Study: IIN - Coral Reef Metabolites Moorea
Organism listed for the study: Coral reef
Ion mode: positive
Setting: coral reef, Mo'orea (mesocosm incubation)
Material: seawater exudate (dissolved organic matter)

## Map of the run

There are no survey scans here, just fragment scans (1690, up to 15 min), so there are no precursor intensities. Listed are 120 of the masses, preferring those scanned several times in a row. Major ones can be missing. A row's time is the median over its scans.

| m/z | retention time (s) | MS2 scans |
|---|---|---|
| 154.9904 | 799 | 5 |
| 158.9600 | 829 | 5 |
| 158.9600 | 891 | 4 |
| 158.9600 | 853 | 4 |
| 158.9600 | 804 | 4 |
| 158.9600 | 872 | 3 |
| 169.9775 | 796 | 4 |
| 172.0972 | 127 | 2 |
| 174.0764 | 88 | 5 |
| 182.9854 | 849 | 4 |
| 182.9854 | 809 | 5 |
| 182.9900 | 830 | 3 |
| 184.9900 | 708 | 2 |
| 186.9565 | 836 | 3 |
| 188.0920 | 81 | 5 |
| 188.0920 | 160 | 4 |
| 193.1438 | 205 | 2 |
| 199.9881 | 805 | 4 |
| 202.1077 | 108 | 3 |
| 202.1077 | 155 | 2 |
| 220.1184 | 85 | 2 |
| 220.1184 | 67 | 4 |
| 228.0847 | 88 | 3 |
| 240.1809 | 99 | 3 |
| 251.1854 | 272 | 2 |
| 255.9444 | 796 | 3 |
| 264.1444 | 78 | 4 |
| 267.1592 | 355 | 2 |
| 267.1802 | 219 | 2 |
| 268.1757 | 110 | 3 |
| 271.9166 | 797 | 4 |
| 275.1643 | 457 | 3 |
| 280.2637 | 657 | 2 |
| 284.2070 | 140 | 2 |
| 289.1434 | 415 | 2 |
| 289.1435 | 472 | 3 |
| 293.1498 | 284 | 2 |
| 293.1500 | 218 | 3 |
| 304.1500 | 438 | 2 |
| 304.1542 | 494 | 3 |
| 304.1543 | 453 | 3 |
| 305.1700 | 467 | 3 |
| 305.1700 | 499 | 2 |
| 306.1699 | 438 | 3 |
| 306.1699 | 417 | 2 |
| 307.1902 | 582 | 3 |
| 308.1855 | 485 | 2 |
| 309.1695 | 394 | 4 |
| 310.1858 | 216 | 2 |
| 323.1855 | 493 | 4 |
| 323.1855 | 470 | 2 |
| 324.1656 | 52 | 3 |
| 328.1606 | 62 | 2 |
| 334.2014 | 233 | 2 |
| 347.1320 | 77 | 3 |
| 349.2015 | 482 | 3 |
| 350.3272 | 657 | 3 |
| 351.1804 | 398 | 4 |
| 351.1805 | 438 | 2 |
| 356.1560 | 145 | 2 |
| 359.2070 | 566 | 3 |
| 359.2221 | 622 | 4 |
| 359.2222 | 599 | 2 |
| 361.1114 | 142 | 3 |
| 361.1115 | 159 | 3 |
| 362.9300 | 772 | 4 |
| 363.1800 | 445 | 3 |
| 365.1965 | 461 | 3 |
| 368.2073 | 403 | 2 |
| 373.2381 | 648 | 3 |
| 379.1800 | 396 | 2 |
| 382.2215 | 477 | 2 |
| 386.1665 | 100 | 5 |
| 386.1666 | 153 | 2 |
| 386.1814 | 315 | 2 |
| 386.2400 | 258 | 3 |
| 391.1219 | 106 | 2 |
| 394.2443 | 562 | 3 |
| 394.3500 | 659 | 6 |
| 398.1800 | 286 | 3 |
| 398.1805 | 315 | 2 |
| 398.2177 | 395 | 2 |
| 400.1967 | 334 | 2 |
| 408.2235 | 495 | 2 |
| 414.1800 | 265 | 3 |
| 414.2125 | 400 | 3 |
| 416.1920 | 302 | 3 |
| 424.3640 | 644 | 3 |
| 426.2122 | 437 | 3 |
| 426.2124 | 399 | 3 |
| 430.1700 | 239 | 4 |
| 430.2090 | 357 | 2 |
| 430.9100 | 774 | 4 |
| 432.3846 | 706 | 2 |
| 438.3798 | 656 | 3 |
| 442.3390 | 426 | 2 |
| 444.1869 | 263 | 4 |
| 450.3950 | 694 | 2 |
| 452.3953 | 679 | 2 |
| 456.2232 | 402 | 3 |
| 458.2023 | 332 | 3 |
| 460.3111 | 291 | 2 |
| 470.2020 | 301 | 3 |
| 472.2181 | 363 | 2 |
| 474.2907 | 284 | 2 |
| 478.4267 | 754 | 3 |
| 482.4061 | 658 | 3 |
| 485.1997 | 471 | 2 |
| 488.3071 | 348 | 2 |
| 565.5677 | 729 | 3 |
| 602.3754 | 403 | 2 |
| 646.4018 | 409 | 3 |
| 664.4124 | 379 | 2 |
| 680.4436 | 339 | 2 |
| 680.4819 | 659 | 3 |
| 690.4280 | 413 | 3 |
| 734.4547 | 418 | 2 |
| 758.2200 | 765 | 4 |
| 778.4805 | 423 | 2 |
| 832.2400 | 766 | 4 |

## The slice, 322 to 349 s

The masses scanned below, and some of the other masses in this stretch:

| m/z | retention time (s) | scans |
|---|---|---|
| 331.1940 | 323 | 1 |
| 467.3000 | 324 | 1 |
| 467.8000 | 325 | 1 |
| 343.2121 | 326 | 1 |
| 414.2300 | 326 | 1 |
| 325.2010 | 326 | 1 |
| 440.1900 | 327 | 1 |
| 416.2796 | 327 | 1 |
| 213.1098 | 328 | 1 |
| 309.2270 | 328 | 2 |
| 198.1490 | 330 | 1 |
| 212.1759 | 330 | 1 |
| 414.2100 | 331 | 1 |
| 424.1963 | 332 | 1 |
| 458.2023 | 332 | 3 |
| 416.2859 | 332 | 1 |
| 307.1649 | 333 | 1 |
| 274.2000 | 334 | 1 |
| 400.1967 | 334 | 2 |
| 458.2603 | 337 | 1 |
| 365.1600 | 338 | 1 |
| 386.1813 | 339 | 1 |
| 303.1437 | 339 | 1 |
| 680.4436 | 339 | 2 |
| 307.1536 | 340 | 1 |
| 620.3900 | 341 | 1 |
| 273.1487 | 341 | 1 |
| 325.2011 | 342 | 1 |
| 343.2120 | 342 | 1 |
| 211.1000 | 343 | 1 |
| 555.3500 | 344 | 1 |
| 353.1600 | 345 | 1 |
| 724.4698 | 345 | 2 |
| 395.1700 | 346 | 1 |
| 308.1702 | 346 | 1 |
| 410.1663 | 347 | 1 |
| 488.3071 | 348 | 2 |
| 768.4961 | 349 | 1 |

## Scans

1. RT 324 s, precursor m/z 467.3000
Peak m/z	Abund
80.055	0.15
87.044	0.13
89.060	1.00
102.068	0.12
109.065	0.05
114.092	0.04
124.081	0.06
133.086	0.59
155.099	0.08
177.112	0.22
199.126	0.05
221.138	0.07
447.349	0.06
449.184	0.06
Formula candidates: C26H43O7+, score 0.21. Low-mass fragments fit 133.086 C6H13O3+, 89.060 C4H9O2+, 87.044 C4H7O2+.

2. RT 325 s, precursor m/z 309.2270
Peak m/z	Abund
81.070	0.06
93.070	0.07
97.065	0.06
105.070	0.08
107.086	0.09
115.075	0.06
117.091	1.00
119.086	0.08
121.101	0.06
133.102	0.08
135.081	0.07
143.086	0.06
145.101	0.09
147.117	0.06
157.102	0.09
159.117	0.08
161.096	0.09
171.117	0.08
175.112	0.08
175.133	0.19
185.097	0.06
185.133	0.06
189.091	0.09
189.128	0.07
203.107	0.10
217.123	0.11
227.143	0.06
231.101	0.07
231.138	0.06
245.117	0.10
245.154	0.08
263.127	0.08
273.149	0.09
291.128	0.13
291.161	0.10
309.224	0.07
Ion formula probably C15H33O6+. A better scan would help confirm this.
Chance of each structure for C15H32O6 [M+H]+: PPG (5), CC(O)COC(C)COC(C)COC(C)COC(C)CO 0.15 | CC(O)COC(C)COCC(C)OCC(C)OCC(C)O 0.04 | CC(O)COCC(C)OC(C)COCC(C)OC(C)CO 0.04 | something else 0.77

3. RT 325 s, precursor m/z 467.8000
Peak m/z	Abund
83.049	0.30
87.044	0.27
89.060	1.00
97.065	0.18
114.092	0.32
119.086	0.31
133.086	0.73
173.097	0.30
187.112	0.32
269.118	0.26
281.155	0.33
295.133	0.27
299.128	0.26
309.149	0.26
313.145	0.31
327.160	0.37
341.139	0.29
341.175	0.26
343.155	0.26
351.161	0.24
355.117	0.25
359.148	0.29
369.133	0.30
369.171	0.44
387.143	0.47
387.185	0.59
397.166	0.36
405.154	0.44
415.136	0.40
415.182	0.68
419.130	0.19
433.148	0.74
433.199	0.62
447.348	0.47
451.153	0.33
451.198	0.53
Low-mass fragments fit 133.086 C6H13O3+, 119.086 C9H11+, 114.092 C6H12NO+, 89.060 C4H9O2+, 83.049 C5H7O+.

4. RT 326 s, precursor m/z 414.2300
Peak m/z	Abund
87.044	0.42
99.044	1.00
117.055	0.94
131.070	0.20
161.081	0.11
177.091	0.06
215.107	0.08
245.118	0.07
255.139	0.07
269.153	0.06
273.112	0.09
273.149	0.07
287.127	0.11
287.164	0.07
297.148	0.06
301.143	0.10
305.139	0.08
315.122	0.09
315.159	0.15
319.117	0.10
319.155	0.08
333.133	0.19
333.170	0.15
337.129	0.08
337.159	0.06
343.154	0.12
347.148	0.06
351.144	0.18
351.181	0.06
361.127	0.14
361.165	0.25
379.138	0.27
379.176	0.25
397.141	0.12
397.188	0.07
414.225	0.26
Low-mass fragments fit 161.081 C7H13O4+, 131.070 C6H11O3+, 117.055 C5H9O3+, 99.044 C5H7O2+, 87.044 C4H7O2+.

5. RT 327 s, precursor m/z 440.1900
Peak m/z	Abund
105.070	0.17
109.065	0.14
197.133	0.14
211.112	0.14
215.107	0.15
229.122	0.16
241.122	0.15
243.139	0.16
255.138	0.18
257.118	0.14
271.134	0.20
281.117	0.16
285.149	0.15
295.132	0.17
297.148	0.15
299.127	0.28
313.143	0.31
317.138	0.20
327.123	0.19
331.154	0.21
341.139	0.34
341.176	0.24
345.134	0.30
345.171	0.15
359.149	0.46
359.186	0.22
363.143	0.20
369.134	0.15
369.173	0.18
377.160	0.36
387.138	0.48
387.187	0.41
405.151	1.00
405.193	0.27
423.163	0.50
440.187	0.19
Fragments: 377.160 C20H25O7+, 359.149 C20H23O6+, 341.139 C20H21O5+. Ion C21H30NO9+, likely [M+NH4]+ of C21H26O9; structure open.

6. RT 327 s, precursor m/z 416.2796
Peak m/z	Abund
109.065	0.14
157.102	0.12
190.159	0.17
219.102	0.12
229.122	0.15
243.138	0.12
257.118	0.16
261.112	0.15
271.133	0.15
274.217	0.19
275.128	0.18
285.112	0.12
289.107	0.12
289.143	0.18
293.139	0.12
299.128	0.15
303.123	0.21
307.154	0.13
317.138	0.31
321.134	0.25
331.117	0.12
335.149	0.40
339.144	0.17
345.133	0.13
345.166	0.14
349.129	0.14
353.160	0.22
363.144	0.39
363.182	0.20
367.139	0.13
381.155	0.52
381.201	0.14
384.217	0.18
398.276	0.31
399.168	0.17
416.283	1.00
Low-mass fragments fit 157.102 C12H13+, 109.065 C7H9O+.

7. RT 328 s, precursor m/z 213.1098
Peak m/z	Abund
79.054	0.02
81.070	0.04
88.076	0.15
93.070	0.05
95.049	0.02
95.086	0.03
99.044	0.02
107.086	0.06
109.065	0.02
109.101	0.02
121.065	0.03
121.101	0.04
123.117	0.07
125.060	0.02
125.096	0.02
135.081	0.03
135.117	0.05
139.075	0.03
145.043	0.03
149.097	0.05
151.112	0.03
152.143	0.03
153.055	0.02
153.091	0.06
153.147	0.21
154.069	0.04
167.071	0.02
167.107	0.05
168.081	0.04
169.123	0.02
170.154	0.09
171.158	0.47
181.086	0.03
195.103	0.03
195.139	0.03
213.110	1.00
Ion formula probably C9H18NaO4+. This ion alone may not settle the call.

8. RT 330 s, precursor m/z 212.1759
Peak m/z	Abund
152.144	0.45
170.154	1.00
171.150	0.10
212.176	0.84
Ion C11H22N3O+, likely [M+H]+ of C11H21N3O; structure open.

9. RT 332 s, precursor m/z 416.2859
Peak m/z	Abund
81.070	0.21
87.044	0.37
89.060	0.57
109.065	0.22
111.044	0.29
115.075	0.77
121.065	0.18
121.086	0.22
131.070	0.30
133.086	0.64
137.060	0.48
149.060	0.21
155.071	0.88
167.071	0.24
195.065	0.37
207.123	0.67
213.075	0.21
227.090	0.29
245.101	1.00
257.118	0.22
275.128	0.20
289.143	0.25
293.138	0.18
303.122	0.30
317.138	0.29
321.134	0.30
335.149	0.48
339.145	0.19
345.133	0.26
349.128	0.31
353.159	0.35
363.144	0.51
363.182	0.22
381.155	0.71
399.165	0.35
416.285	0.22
Low-mass fragments fit 155.071 C8H11O3+, 133.086 C6H13O3+, 115.075 C6H11O2+, 89.060 C4H9O2+, 87.044 C4H7O2+.

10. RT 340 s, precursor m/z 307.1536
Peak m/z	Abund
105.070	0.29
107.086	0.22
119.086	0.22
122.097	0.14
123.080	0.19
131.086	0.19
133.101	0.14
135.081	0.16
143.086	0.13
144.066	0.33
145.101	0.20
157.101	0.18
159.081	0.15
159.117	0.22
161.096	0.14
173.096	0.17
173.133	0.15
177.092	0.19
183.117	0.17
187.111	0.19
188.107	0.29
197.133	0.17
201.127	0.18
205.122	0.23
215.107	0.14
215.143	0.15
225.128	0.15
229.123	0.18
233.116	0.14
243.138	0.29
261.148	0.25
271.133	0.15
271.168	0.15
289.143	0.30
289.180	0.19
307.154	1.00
Peaks explained: 289.143 C17H21O4+, 261.148 C16H21O3+, 243.138 C16H19O2+, 119.086 C9H11+, 107.086 C8H11+, 105.070 C8H9+. Ion C17H23O5+, likely [M+H]+ of C17H22O5; structure open.

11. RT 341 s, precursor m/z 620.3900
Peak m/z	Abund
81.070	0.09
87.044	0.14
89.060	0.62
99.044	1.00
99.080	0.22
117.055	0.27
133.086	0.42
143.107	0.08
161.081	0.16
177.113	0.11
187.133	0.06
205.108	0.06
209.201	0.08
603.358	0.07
Low-mass fragments fit 133.086 C6H13O3+, 117.055 C5H9O3+, 99.080 C6H11O+, 99.044 C5H7O2+, 89.060 C4H9O2+.

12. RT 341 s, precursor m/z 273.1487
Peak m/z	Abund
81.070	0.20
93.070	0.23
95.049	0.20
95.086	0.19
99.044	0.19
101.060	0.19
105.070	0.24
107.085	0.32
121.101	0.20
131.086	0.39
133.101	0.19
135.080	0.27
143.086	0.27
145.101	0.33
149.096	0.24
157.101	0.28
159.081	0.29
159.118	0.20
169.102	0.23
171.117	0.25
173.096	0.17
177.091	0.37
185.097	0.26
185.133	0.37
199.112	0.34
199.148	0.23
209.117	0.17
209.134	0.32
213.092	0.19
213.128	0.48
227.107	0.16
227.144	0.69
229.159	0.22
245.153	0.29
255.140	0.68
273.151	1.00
Losses from the precursor: CO to 245.153, CH2O2 to 227.144, C2H4O2 to 213.128, C2H2O3 to 199.148. Low-mass fragments fit 157.101 C12H13+, 145.101 C11H13+, 143.086 C11H11+, 131.086 C10H11+, 107.085 C8H11+.

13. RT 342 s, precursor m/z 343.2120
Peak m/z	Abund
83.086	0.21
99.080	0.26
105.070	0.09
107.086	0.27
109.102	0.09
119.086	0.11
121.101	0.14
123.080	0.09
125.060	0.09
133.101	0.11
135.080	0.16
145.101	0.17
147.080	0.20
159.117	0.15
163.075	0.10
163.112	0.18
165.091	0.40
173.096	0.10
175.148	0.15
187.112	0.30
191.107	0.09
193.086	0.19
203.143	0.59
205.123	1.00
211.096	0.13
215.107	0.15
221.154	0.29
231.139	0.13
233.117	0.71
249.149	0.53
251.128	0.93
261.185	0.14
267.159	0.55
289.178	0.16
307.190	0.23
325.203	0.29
Ion formula probably C18H31O6+.

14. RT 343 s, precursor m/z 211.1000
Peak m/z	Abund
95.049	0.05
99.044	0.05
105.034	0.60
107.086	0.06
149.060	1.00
Low-mass fragments fit 107.086 C8H11+.

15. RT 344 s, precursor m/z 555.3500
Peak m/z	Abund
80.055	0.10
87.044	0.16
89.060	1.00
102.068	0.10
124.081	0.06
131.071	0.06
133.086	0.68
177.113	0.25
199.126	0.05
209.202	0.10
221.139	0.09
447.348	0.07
Ion formula probably C26H47N6O7+. This spectrum alone may not be enough to confirm it.

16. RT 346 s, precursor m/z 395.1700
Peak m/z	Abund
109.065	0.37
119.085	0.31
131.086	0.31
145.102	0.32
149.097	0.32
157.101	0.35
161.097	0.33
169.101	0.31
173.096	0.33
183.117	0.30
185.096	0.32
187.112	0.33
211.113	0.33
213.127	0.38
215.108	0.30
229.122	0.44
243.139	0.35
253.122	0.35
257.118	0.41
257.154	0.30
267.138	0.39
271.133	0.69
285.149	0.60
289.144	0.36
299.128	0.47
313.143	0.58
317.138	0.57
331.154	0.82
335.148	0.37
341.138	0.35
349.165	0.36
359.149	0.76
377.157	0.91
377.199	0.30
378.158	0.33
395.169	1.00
Ion C20H27O8+, likely [M+H]+ of C20H26O8; structure open.

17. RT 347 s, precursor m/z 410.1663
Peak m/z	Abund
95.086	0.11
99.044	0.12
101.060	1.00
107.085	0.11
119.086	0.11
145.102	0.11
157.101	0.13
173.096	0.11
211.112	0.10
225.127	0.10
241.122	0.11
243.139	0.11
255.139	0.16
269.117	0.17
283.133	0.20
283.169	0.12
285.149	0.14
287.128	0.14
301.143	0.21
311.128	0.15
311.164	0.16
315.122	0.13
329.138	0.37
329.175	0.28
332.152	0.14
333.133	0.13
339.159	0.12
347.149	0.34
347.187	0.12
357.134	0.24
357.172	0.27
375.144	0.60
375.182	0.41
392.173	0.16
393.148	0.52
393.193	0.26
Low-mass fragments fit 157.101 C12H13+, 119.086 C9H11+, 101.060 C5H9O2+, 99.044 C5H7O2+, 95.086 C7H11+.

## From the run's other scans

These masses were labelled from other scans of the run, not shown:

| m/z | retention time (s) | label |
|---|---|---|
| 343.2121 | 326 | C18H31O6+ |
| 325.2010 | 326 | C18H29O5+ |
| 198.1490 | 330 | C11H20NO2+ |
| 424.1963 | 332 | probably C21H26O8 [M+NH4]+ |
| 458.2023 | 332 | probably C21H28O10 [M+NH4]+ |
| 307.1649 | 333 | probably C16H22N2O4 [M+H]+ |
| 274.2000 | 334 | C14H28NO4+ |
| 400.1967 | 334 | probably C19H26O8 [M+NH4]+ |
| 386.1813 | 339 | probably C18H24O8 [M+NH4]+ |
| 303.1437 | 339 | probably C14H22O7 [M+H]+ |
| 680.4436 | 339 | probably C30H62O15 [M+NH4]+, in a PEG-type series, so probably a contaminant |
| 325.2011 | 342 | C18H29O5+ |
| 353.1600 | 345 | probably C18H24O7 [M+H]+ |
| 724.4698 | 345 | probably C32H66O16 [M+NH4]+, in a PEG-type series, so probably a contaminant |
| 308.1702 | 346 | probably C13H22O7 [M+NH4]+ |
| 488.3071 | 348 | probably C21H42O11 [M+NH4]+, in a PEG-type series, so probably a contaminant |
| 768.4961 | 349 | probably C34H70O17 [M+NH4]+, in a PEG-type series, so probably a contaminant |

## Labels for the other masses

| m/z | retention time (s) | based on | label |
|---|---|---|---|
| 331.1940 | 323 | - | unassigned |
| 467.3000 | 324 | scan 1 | unassigned |
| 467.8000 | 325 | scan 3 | unassigned |
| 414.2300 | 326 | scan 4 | unassigned |
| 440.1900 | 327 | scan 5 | probably C21H26O9 [M+NH4]+ |
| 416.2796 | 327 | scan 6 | unassigned |
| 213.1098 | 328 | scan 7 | tentatively C9H18NaO4+ |
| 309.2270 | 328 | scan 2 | tentatively C15H33O6+ |
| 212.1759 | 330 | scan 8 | probably C11H21N3O [M+H]+ |
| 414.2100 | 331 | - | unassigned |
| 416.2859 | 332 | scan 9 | unassigned |
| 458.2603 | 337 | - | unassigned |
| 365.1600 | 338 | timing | probably [M+H-H2O]+ of the molecule that gives 400.1967 (C19H26O8) |
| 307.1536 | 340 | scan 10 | probably C17H22O5 [M+H]+ |
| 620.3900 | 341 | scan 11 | unassigned |
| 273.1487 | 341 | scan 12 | unassigned |
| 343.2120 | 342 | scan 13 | tentatively C18H31O6+ |
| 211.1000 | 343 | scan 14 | unassigned |
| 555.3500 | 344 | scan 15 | tentatively C26H47N6O7+ |
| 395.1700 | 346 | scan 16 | probably C20H26O8 [M+H]+ |
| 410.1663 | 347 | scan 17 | unassigned |

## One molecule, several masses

- At 334 s, 2 masses probably come from one molecule, C19H26O8: 400.1967 [M+NH4]+ and 365.1600 [M+H-H2O]+.